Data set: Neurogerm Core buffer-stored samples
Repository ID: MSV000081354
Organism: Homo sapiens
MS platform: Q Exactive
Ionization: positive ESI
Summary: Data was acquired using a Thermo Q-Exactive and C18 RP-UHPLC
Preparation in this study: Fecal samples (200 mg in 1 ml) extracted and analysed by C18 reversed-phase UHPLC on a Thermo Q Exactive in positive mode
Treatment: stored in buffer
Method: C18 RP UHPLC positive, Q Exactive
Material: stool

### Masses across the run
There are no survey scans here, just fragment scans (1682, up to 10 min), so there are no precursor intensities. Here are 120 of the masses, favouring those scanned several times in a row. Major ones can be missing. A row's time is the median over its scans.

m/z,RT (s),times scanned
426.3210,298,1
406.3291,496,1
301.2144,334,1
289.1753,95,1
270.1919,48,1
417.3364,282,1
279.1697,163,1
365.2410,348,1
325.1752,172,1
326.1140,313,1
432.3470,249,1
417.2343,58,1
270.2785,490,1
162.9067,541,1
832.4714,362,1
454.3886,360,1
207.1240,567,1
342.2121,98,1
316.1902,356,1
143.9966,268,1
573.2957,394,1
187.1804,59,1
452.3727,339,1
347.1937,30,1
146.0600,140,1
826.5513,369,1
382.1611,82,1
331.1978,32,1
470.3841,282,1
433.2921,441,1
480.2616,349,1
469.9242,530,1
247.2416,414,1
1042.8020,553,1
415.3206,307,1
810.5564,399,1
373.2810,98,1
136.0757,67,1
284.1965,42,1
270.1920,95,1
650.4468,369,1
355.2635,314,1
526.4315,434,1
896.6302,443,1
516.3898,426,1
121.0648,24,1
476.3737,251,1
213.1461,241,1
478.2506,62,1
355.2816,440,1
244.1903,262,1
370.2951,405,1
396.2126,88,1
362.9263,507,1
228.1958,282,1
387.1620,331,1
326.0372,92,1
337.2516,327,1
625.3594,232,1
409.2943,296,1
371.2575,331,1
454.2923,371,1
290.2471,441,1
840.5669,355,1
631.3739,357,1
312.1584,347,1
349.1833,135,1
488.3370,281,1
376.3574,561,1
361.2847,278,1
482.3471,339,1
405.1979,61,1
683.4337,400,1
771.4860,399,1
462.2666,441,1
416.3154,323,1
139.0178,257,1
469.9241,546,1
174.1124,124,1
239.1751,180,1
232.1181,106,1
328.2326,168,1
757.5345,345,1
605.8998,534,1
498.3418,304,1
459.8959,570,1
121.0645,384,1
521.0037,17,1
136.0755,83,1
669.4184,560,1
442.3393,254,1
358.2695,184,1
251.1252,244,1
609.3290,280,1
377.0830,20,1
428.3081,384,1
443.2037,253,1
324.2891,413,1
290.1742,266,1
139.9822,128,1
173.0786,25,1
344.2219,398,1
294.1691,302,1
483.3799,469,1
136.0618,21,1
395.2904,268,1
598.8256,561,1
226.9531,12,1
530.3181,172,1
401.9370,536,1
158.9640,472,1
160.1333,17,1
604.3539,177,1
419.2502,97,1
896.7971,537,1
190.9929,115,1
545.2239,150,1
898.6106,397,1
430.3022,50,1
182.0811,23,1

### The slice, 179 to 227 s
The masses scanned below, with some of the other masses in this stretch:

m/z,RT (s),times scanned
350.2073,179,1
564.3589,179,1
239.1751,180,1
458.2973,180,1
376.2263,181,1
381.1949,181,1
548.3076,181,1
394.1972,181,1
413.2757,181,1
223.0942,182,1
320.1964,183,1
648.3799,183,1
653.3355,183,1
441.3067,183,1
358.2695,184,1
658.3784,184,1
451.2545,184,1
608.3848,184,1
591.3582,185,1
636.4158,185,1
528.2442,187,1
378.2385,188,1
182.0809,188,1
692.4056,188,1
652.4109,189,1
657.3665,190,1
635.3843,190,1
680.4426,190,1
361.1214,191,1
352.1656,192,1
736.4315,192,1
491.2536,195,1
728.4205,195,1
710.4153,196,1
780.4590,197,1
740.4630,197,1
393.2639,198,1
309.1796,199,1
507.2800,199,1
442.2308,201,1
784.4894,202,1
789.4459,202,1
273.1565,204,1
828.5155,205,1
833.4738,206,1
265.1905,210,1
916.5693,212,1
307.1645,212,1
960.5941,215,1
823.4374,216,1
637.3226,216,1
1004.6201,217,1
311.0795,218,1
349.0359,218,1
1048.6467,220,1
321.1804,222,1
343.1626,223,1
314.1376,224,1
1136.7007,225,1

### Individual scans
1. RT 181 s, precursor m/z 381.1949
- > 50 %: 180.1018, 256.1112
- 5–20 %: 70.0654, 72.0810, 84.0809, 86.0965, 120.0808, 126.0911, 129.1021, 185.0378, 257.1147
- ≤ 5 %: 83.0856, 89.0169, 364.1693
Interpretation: Tentative composition C18H29N4O3S+.
Peak assignments:
- 70.0654: C4H8N+
- 72.0810: C4H10N+
- 83.0856: C6H11+
- 84.0809: C5H10N+
- 86.0965: C5H12N+
- 89.0169: C2H5N2S+
- 120.0808: C8H10N+
- 126.0911: C7H12NO+
- 129.1021: C6H13N2O+
- 180.1018: C10H14NO2+
- 256.1112: C11H18N3O2S+
- 364.1693: C18H26N3O3S+ loss of NH3

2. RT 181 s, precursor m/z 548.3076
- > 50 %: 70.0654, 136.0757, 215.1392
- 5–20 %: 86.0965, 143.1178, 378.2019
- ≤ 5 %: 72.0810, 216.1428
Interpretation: Fragments with one fitting formula: 143.1178 C7H15N2O+, 136.0757 C8H10NO+, 86.0965 C5H12N+, 70.0654 C4H8N+. Tentative formulas, best first: C27H42N5O7+ 0.17.

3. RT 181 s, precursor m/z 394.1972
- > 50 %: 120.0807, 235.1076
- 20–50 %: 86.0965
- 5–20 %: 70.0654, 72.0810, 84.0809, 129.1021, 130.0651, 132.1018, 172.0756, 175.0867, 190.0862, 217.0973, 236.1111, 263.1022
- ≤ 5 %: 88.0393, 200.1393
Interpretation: Ion C19H28N3O6+, likely [M+H]+ of C19H27N3O6; structure open. Likely class: Polypeptides.
Structure candidates for C19H27N3O6 [M+H]+, most likely first:
- Asp-Phe-Ile, CCC(C)C(NC(=O)C(Cc1ccccc1)NC(=O)C(N)CC(=O)O)C(=O)O 17%
- Asp-Ile-Phe, CCC(C)C(NC(=O)C(N)CC(=O)O)C(=O)NC(Cc1ccccc1)C(=O)O 4%
- not listed 79%
Peak assignments:
- 70.0654: C4H8N+
- 72.0810: C4H10N+
- 84.0809: C5H10N+
- 86.0965: C5H12N+
- 88.0393: C3H6NO2+
- 120.0807: C8H10N+
- 129.1021: C6H13N2O+
- 130.0651: C9H8N+
- 132.1018: C6H14NO2+
- 172.0756: C11H10NO+
- 175.0867: C10H11N2O+
- 190.0862: C11H12NO2+
- 200.1393: C9H18N3O2+
- 217.0973: C12H13N2O2+
- 235.1076: C12H15N2O3+
- 263.1022: C13H15N2O4+

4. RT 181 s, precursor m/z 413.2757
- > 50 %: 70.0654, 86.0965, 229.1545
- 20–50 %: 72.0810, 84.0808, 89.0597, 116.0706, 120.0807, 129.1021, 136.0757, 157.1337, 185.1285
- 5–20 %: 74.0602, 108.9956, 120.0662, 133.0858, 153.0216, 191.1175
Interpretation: Ion C20H37N4O5+, likely [M+H]+ of C20H36N4O5; structure open. Likely class: Polypeptides.
Peak assignments:
- 70.0654: C4H8N+
- 72.0810: C4H10N+
- 74.0602: C3H8NO+
- 84.0808: C5H10N+
- 86.0965: C5H12N+
- 116.0706: C5H10NO2+
- 120.0662: C4H10NO3+
- 120.0807: C8H10N+
- 129.1021: C6H13N2O+
- 136.0757: C8H10NO+
- 157.1337: C8H17N2O+
- 185.1285: C9H17N2O2+
- 191.1175: C11H15N2O+
- 229.1545: C11H21N2O3+

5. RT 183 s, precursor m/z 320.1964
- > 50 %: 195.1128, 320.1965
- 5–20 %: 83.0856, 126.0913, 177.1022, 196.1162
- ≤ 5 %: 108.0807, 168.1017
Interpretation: Level 4: C17H25N3O3 | [M+H]+.
Peak assignments:
- 83.0856: C6H11+
- 108.0807: C7H10N+
- 126.0913: C7H12NO+
- 168.1017: C9H14NO2+
- 177.1022: C10H13N2O+
- 195.1128: C10H15N2O2+
- 320.1965: C17H26N3O3+ (precursor)

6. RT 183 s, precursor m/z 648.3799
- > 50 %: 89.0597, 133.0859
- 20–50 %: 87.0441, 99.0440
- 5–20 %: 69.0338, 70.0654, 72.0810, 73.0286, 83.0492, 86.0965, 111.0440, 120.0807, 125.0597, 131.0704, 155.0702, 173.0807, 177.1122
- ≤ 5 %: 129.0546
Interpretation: Ion C28H58NO15+, likely [M+NH4]+ of C28H54O15; structure open.
Structure candidates for C28H54O15 [M+NH4]+, most likely first:
- OCCOCCOCCOCCOCCOCCOC1COC2C(OCCOCCOCCOCCOCCO)COC12 (in silico) 14%
- not listed 86%
Peak assignments:
- 69.0338: C4H5O+
- 73.0286: C3H5O2+
- 83.0492: C5H7O+
- 87.0441: C4H7O2+
- 89.0597: C4H9O2+
- 99.0440: C5H7O2+
- 111.0440: C6H7O2+
- 125.0597: C7H9O2+
- 129.0546: C6H9O3+
- 131.0704: C6H11O3+
- 133.0859: C6H13O3+
- 155.0702: C8H11O3+
- 173.0807: C8H13O4+
- 177.1122: C8H17O4+

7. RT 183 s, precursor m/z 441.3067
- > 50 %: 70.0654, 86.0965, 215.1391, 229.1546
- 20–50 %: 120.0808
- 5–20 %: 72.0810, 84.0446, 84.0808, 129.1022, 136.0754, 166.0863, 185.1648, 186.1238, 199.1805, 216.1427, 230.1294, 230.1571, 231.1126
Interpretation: Ion C22H41N4O5+, likely [M+H]+ of C22H40N4O5; structure open.
Peak assignments:
- 70.0654: C4H8N+
- 72.0810: C4H10N+
- 84.0446: C4H6NO+
- 84.0808: C5H10N+
- 86.0965: C5H12N+
- 120.0808: C8H10N+
- 129.1022: C6H13N2O+
- 136.0754: C8H10NO+
- 166.0863: C9H12NO2+
- 185.1648: C10H21N2O+
- 186.1238: C8H16N3O2+
- 199.1805: C11H23N2O+
- 215.1391: C10H19N2O3+
- 229.1546: C11H21N2O3+
- 230.1294: C13H16N3O+
- 231.1126: C13H15N2O2+

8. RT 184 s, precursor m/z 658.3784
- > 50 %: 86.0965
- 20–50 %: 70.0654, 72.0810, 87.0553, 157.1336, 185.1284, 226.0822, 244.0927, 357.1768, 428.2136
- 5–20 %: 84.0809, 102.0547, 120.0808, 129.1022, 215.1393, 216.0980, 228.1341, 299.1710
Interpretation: Fragments with one fitting formula: 157.1336 C8H17N2O+, 129.1022 C6H13N2O+, 120.0808 C8H10N+, 102.0547 C4H8NO2+, 87.0553 C3H7N2O+, 86.0965 C5H12N+, 84.0809 C5H10N+, 72.0810 C4H10N+, 70.0654 C4H8N+.

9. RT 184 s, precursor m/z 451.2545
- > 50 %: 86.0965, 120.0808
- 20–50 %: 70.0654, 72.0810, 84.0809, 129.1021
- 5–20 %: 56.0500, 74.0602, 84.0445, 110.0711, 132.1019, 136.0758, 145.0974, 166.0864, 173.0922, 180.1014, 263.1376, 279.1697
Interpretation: Fragments with one fitting formula: 173.0922 C7H13N2O3+, 145.0974 C6H13N2O2+, 136.0758 C8H10NO+, 132.1019 C6H14NO2+, 129.1021 C6H13N2O+, 120.0808 C8H10N+, 110.0711 C5H8N3+, 86.0965 C5H12N+, 84.0809 C5H10N+, 84.0445 C4H6NO+, 74.0602 C3H8NO+, 72.0810 C4H10N+, 70.0654 C4H8N+, 56.0500 C3H6N+. Tentative formulas, best first: C22H35N4O6+ 0.25.

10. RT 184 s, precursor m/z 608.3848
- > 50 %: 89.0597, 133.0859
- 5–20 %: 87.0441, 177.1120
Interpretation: Tentative: HO-PEG13-OH (C26H54O14, [M+NH4]+), OCCOCCOCCOCCOCCOCCOCCOCCOCCOCCOCCOCCOCCO, or a close isomer.
Peak assignments:
- 87.0441: C4H7O2+
- 89.0597: C4H9O2+
- 133.0859: C6H13O3+
- 177.1120: C8H17O4+

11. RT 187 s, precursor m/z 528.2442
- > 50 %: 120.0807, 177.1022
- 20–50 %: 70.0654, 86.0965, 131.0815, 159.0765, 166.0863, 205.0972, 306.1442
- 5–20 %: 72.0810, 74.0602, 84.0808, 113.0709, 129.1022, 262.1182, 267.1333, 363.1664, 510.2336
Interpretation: Ion C26H34N5O7+, likely [M+H]+ of C26H33N5O7; structure open. Likely class: Polypeptides.
Structure candidates for C26H33N5O7 [M+H]+, most likely first:
- CC(O)C(NC(=O)CNC(=O)C(Cc1ccccc1)NC(=O)CN)C(=O)NC(Cc1ccccc1)C(=O)O (in silico) 17%
- not listed 83%
Peak assignments:
- 70.0654: C4H8N+
- 72.0810: C4H10N+
- 74.0602: C3H8NO+
- 84.0808: C5H10N+
- 86.0965: C5H12N+
- 113.0709: C5H9N2O+
- 120.0807: C8H10N+
- 129.1022: C6H13N2O+
- 131.0815: C5H11N2O2+
- 159.0765: C6H11N2O3+
- 166.0863: C9H12NO2+
- 177.1022: C10H13N2O+
- 205.0972: C11H13N2O2+
- 262.1182: C13H16N3O3+
- 267.1333: C13H19N2O4+
- 306.1442: C15H20N3O4+
- 363.1664: C17H23N4O5+
- 510.2336: C26H32N5O6+ loss of H2O

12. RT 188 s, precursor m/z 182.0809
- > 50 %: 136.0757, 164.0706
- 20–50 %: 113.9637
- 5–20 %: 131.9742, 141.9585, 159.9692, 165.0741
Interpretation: Ion C9H12NO3+, likely [M+H]+ of C9H11NO3; structure open.
Peak assignments:
- 136.0757: C8H10NO+ loss of CH2O2
- 164.0706: C9H10NO2+ loss of H2O

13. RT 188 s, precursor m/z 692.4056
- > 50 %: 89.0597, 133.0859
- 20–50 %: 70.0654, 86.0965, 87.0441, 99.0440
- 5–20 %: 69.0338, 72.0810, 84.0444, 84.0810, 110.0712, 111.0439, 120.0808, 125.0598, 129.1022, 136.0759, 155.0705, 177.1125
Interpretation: Ion formula C30H62NO16+; adduct and structure open.
Peak assignments:
- 69.0338: C4H5O+
- 87.0441: C4H7O2+
- 89.0597: C4H9O2+
- 99.0440: C5H7O2+
- 111.0439: C6H7O2+
- 125.0598: C7H9O2+
- 133.0859: C6H13O3+
- 155.0705: C8H11O3+
- 177.1125: C8H17O4+

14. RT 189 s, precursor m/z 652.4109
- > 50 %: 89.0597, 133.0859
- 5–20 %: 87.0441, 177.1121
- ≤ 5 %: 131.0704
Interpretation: Tentative: HO-PEG14-OH (C28H58O15, [M+NH4]+), OCCOCCOCCOCCOCCOCCOCCOCCOCCOCCOCCOCCOCCOCCO, or a close isomer.
Peak assignments:
- 87.0441: C4H7O2+
- 89.0597: C4H9O2+
- 131.0704: C6H11O3+
- 133.0859: C6H13O3+
- 177.1121: C8H17O4+

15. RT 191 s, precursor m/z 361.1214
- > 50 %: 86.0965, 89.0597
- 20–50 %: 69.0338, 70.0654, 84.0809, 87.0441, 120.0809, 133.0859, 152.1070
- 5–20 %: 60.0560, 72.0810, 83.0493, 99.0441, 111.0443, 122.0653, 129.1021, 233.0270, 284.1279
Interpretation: Tentative formulas, best first: C18H21N2O4S+ 0.79. The first would be C18H20N2O4S as [M+H]+. Under C18H21N2O4S+: fragment formulas: 284.1279 C17H18NO3+, 233.0270 C12H9O3S+, 152.1070 C9H14NO+, 129.1021 C6H13N2O+, 120.0809 C8H10N+, 111.0443 C6H7O2+, 99.0441 C5H7O2+, 87.0441 C4H7O2+, 86.0965 C5H12N+, 84.0809 C5H10N+, 83.0493 C5H7O+, 72.0810 C4H10N+, 70.0654 C4H8N+, 69.0338 C4H5O+.

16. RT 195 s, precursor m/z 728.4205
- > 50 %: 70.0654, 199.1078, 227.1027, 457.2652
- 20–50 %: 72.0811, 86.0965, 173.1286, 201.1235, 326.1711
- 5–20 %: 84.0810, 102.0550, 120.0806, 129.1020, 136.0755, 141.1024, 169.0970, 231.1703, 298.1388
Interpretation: Fragments with one fitting formula: 173.1286 C8H17N2O2+, 141.1024 C7H13N2O+, 120.0806 C8H10N+, 102.0550 C4H8NO2+, 86.0965 C5H12N+, 84.0810 C5H10N+, 72.0811 C4H10N+, 70.0654 C4H8N+.

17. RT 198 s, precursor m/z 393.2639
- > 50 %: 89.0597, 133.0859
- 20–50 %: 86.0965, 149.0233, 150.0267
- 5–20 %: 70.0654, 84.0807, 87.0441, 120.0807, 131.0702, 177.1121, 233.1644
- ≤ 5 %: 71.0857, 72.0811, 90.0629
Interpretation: Fragments with one fitting formula: 133.0859 C6H13O3+, 131.0702 C6H11O3+, 120.0807 C8H10N+, 89.0597 C4H9O2+, 87.0441 C4H7O2+, 86.0965 C5H12N+, 84.0807 C5H10N+, 70.0654 C4H8N+.

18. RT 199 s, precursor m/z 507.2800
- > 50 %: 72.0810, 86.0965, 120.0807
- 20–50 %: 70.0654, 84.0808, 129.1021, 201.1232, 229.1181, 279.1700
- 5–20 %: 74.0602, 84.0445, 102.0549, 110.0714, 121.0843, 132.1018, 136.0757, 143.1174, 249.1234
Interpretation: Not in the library, but it fragments like Glu-Val-Phe (CC(C)C(NC(=O)C(N)CCC(=O)O)C(=O)NC(Cc1ccccc1)C(=O)O) offset by +113.0841 = +C6H11NO. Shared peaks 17, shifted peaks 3. Formula C25H38N4O7, [M+H]+. The scaffold is a hypothesis.
Peak assignments:
- 70.0654: C4H8N+
- 72.0810: C4H10N+
- 74.0602: C3H8NO+
- 84.0445: C4H6NO+
- 84.0808: C5H10N+
- 86.0965: C5H12N+
- 102.0549: C4H8NO2+
- 110.0714: C5H8N3+
- 120.0807: C8H10N+
- 129.1021: C6H13N2O+
- 136.0757: C8H10NO+
- 143.1174: C7H15N2O+
- 201.1232: C9H17N2O3+
- 229.1181: C10H17N2O4+
- 279.1700: C15H23N2O3+

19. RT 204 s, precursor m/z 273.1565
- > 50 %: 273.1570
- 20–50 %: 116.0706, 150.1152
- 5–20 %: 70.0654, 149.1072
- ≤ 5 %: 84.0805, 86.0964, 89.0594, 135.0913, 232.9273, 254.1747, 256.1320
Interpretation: Fragments with one fitting formula: 149.1072 C9H13N2+, 116.0706 C5H10NO2+, 89.0594 C4H9O2+, 86.0964 C5H12N+, 84.0805 C5H10N+, 70.0654 C4H8N+. Tentative formulas, best first: C11H21N4O4+ 0.38.

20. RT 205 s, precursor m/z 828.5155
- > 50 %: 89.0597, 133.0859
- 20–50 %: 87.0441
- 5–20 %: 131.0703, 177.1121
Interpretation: Likely OCCOCCOCCOCCOCCOCCOCCOCCOCCOCCOCCOCCOCCOCCOCCOCCOCCOCCO (C36H74O19, [M+NH4]+). Likely class: Organooxygen compounds.
Structure candidates for C36H74O19 [M+NH4]+, most likely first:
- OCCOCCOCCOCCOCCOCCOCCOCCOCCOCCOCCOCCOCCOCCOCCOCCOCCOCCO 70%
- not listed 30%
Peak assignments:
- 87.0441: C4H7O2+
- 89.0597: C4H9O2+ (*CCOCCO)
- 131.0703: C6H11O3+
- 133.0859: C6H13O3+ (*CCOCCOCCO)
- 177.1121: C8H17O4+ (*CCOCCOCCOCCO)

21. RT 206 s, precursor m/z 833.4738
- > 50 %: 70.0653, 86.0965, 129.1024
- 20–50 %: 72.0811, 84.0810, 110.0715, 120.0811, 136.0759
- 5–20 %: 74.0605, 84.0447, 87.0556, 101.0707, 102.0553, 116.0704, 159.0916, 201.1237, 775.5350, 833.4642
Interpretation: Comes out with scan 20, and together they fit one molecule, C36H74O19, as [M+NH4]+ there and [M+Na]+ here. From this scan alone: Fragments with one fitting formula: 159.0916 C10H11N2+, 136.0759 C8H10NO+, 129.1024 C6H13N2O+, 120.0811 C8H10N+, 116.0704 C5H10NO2+, 102.0553 C4H8NO2+, 101.0707 C4H9N2O+, 87.0556 C3H7N2O+, 86.0965 C5H12N+, 84.0810 C5H10N+, 84.0447 C4H6NO+, 74.0605 C3H8NO+, 72.0811 C4H10N+, 70.0653 C4H8N+.

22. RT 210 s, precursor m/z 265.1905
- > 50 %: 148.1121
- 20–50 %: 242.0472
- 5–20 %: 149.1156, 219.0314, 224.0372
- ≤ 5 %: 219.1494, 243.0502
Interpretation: Ion formula C15H25N2O2+; adduct and structure open.
Peak assignments:
- 148.1121: C10H14N+
- 219.1494: C13H19N2O+ loss of C2H6O

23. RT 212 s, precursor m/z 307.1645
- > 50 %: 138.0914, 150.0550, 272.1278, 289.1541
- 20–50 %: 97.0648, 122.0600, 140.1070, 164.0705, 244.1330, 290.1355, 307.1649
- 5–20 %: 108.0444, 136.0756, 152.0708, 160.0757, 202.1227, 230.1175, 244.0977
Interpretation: Ion formula C16H23N2O4+; adduct and structure open.
Peak assignments:
- 97.0648: C6H9O+
- 108.0444: C6H6NO+
- 122.0600: C7H8NO+
- 136.0756: C8H10NO+
- 138.0914: C8H12NO+
- 140.1070: C8H14NO+
- 150.0550: C8H8NO2+
- 152.0708: C8H10NO2+
- 160.0757: C10H10NO+
- 164.0705: C9H10NO2+
- 202.1227: C13H16NO+
- 230.1175: C14H16NO2+ loss of C2H7NO2
- 244.0977: C14H14NO3+
- 244.1330: C15H18NO2+ loss of CH5NO2
- 272.1278: C16H18NO3+ loss of H2O + NH3
- 289.1541: C16H21N2O3+ loss of H2O
- 307.1649: C16H23N2O4+ (precursor)

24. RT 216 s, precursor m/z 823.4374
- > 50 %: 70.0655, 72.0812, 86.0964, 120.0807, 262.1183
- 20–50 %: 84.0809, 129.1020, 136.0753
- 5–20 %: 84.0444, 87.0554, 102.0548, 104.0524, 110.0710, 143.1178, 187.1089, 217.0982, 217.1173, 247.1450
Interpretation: Fragments with one fitting formula: 143.1178 C7H15N2O+, 120.0807 C8H10N+, 110.0710 C5H8N3+, 102.0548 C4H8NO2+, 87.0554 C3H7N2O+, 86.0964 C5H12N+, 84.0809 C5H10N+, 84.0444 C4H6NO+, 72.0812 C4H10N+, 70.0655 C4H8N+.

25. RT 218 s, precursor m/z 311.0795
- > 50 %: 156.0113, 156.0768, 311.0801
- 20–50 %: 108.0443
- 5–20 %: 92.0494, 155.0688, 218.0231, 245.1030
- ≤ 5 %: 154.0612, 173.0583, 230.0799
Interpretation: [M+H]+ of Sulfadimethoxine (C12H14N4O4S); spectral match. c1(NS(=O)(=O)c2ccc(N)cc2)cc(OC)nc(OC)n1 Ambiguous: Sulfadoxine (COc1ncnc(NS(=O)(=O)c2ccc(N)cc2)c1OC) fits too. (Benzenoids > Benzene and substituted derivatives).
Peak assignments:
- 92.0494: C6H6N+
- 108.0443: C6H6NO+
- 154.0612: C6H8N3O2+
- 156.0113: C6H6NO2S+
- 156.0768: C6H10N3O2+
- 218.0231: C6H8N3O4S+ loss of C6H7N
- 245.1030: C12H13N4O2+ loss of H2O2S
- 311.0801: C12H15N4O4S+ (precursor)

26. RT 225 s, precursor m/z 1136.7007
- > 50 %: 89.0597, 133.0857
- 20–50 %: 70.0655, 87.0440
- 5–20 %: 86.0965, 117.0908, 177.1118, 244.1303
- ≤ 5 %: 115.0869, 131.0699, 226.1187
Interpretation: Tentative composition C50H106NO26+.
Peak assignments:
- 87.0440: C4H7O2+
- 89.0597: C4H9O2+
- 117.0908: C6H13O2+
- 131.0699: C6H11O3+
- 133.0857: C6H13O3+
- 177.1118: C8H17O4+

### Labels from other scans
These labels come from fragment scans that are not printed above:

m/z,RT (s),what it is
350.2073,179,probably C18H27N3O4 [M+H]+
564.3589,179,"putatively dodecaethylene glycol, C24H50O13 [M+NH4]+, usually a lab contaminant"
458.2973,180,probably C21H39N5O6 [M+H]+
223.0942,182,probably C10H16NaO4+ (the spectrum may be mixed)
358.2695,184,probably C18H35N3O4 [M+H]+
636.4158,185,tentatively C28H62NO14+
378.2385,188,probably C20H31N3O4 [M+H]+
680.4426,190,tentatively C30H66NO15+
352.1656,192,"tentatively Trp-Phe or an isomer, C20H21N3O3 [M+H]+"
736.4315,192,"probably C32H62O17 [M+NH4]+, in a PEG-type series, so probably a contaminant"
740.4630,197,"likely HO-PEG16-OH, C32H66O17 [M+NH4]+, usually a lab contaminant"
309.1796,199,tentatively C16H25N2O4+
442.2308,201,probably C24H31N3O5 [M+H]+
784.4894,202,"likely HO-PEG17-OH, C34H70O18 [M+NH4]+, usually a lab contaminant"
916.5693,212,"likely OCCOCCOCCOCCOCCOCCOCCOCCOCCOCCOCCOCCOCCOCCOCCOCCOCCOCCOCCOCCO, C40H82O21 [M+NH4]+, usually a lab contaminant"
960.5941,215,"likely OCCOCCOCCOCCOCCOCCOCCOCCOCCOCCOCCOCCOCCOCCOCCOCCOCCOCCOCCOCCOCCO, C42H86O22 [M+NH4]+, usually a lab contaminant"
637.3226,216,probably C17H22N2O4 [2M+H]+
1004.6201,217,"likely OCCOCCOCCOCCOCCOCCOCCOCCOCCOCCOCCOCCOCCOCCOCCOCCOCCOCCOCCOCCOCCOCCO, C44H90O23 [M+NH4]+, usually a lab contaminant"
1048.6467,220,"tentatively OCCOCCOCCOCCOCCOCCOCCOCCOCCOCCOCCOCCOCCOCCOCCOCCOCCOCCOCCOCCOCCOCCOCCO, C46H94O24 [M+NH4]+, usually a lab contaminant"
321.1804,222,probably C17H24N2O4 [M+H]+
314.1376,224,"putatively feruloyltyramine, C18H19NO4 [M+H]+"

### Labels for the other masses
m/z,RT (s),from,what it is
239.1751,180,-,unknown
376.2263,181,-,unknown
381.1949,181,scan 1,tentatively C18H29N4O3S+
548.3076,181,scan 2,unknown
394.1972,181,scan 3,probably C19H27N3O6 [M+H]+
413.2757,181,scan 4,probably C20H36N4O5 [M+H]+
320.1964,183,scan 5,probably C17H25N3O3 [M+H]+
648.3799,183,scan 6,"probably C28H54O15 [M+NH4]+, in a PEG-type series, so probably a contaminant"
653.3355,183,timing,"probably [M+Na]+ of the molecule that gives 648.3799 (C28H54O15), in a PEG-type series, so probably a contaminant"
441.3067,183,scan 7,probably C22H40N4O5 [M+H]+
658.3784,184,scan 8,unknown
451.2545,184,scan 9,unknown
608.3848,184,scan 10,"tentatively HO-PEG13-OH or an isomer, C26H54O14 [M+NH4]+, usually a lab contaminant"
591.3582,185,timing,"probably [M+H]+ of the molecule that gives 608.3848 (tentatively HO-PEG13-OH or an isomer), usually a lab contaminant"
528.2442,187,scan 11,probably C26H33N5O7 [M+H]+
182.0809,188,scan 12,probably C9H11NO3 [M+H]+
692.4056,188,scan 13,"C30H62NO16+, in a PEG-type series, so probably a contaminant"
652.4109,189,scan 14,"tentatively HO-PEG14-OH or an isomer, C28H58O15 [M+NH4]+, usually a lab contaminant"
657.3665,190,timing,"probably [M+Na]+ of the molecule that gives 652.4109 (tentatively HO-PEG14-OH or an isomer), usually a lab contaminant"
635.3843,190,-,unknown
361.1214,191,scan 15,unknown
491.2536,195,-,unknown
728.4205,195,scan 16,unknown
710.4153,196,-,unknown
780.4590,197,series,"likely an ethoxylated polymer, in a series 44.026 Da apart in neutral mass"
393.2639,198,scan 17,unknown
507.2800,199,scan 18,probably C25H38N4O7 [M+H]+
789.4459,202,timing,"probably [M+Na]+ of the molecule that gives 784.4894 (likely HO-PEG17-OH), usually a lab contaminant"
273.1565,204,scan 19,unknown
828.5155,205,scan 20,"likely OCCOCCOCCOCCOCCOCCOCCOCCOCCOCCOCCOCCOCCOCCOCCOCCOCCOCCO, C36H74O19 [M+NH4]+, usually a lab contaminant"
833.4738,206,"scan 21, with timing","probably [M+Na]+ of the molecule that gives 828.5155 (C36H74O19), usually a lab contaminant"
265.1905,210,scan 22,C15H25N2O2+
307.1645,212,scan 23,C16H23N2O4+
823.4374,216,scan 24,unknown
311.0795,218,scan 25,"putatively Sulfadimethoxine or an isomer, C12H14N4O4S [M+H]+, often an added standard"
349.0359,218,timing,"probably [M+K]+ of the molecule that gives 311.0795 (putatively Sulfadimethoxine or an isomer), often an added standard"
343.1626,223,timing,probably [M+Na]+ of the molecule that gives 321.1804 (C17H24N2O4)
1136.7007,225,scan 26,tentatively C50H106NO26+

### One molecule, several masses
- At 183 s, 2 masses probably come from one molecule, C28H54O15, in a PEG-type series, so probably a contaminant: 648.3799 [M+NH4]+ and 653.3355 [M+Na]+.
- At 184 s, 2 masses probably come from one molecule, tentatively HO-PEG13-OH or an isomer (C26H54O14), usually a lab contaminant: 608.3848 [M+NH4]+ and 591.3582 [M+H]+.
- At 189 s, 2 masses probably come from one molecule, tentatively HO-PEG14-OH or an isomer (C28H58O15), usually a lab contaminant: 652.4109 [M+NH4]+ and 657.3665 [M+Na]+.
- At 202 s, 2 masses probably come from one molecule, likely HO-PEG17-OH (C34H70O18), usually a lab contaminant: 784.4894 [M+NH4]+ and 789.4459 [M+Na]+.
- At 205 s, 2 masses probably come from one molecule, likely OCCOCCOCCOCCOCCOCCOCCOCCOCCOCCOCCOCCOCCOCCOCCOCCOCCOCCO (C36H74O19), usually a lab contaminant: 828.5155 [M+NH4]+ and 833.4738 [M+Na]+.
- At 218 s, 2 masses probably come from one molecule, putatively Sulfadimethoxine or an isomer (C12H14N4O4S), often an added standard: 311.0795 [M+H]+ and 349.0359 [M+K]+.
- At 222 s, 2 masses probably come from one molecule, C17H24N2O4: 321.1804 [M+H]+ and 343.1626 [M+Na]+.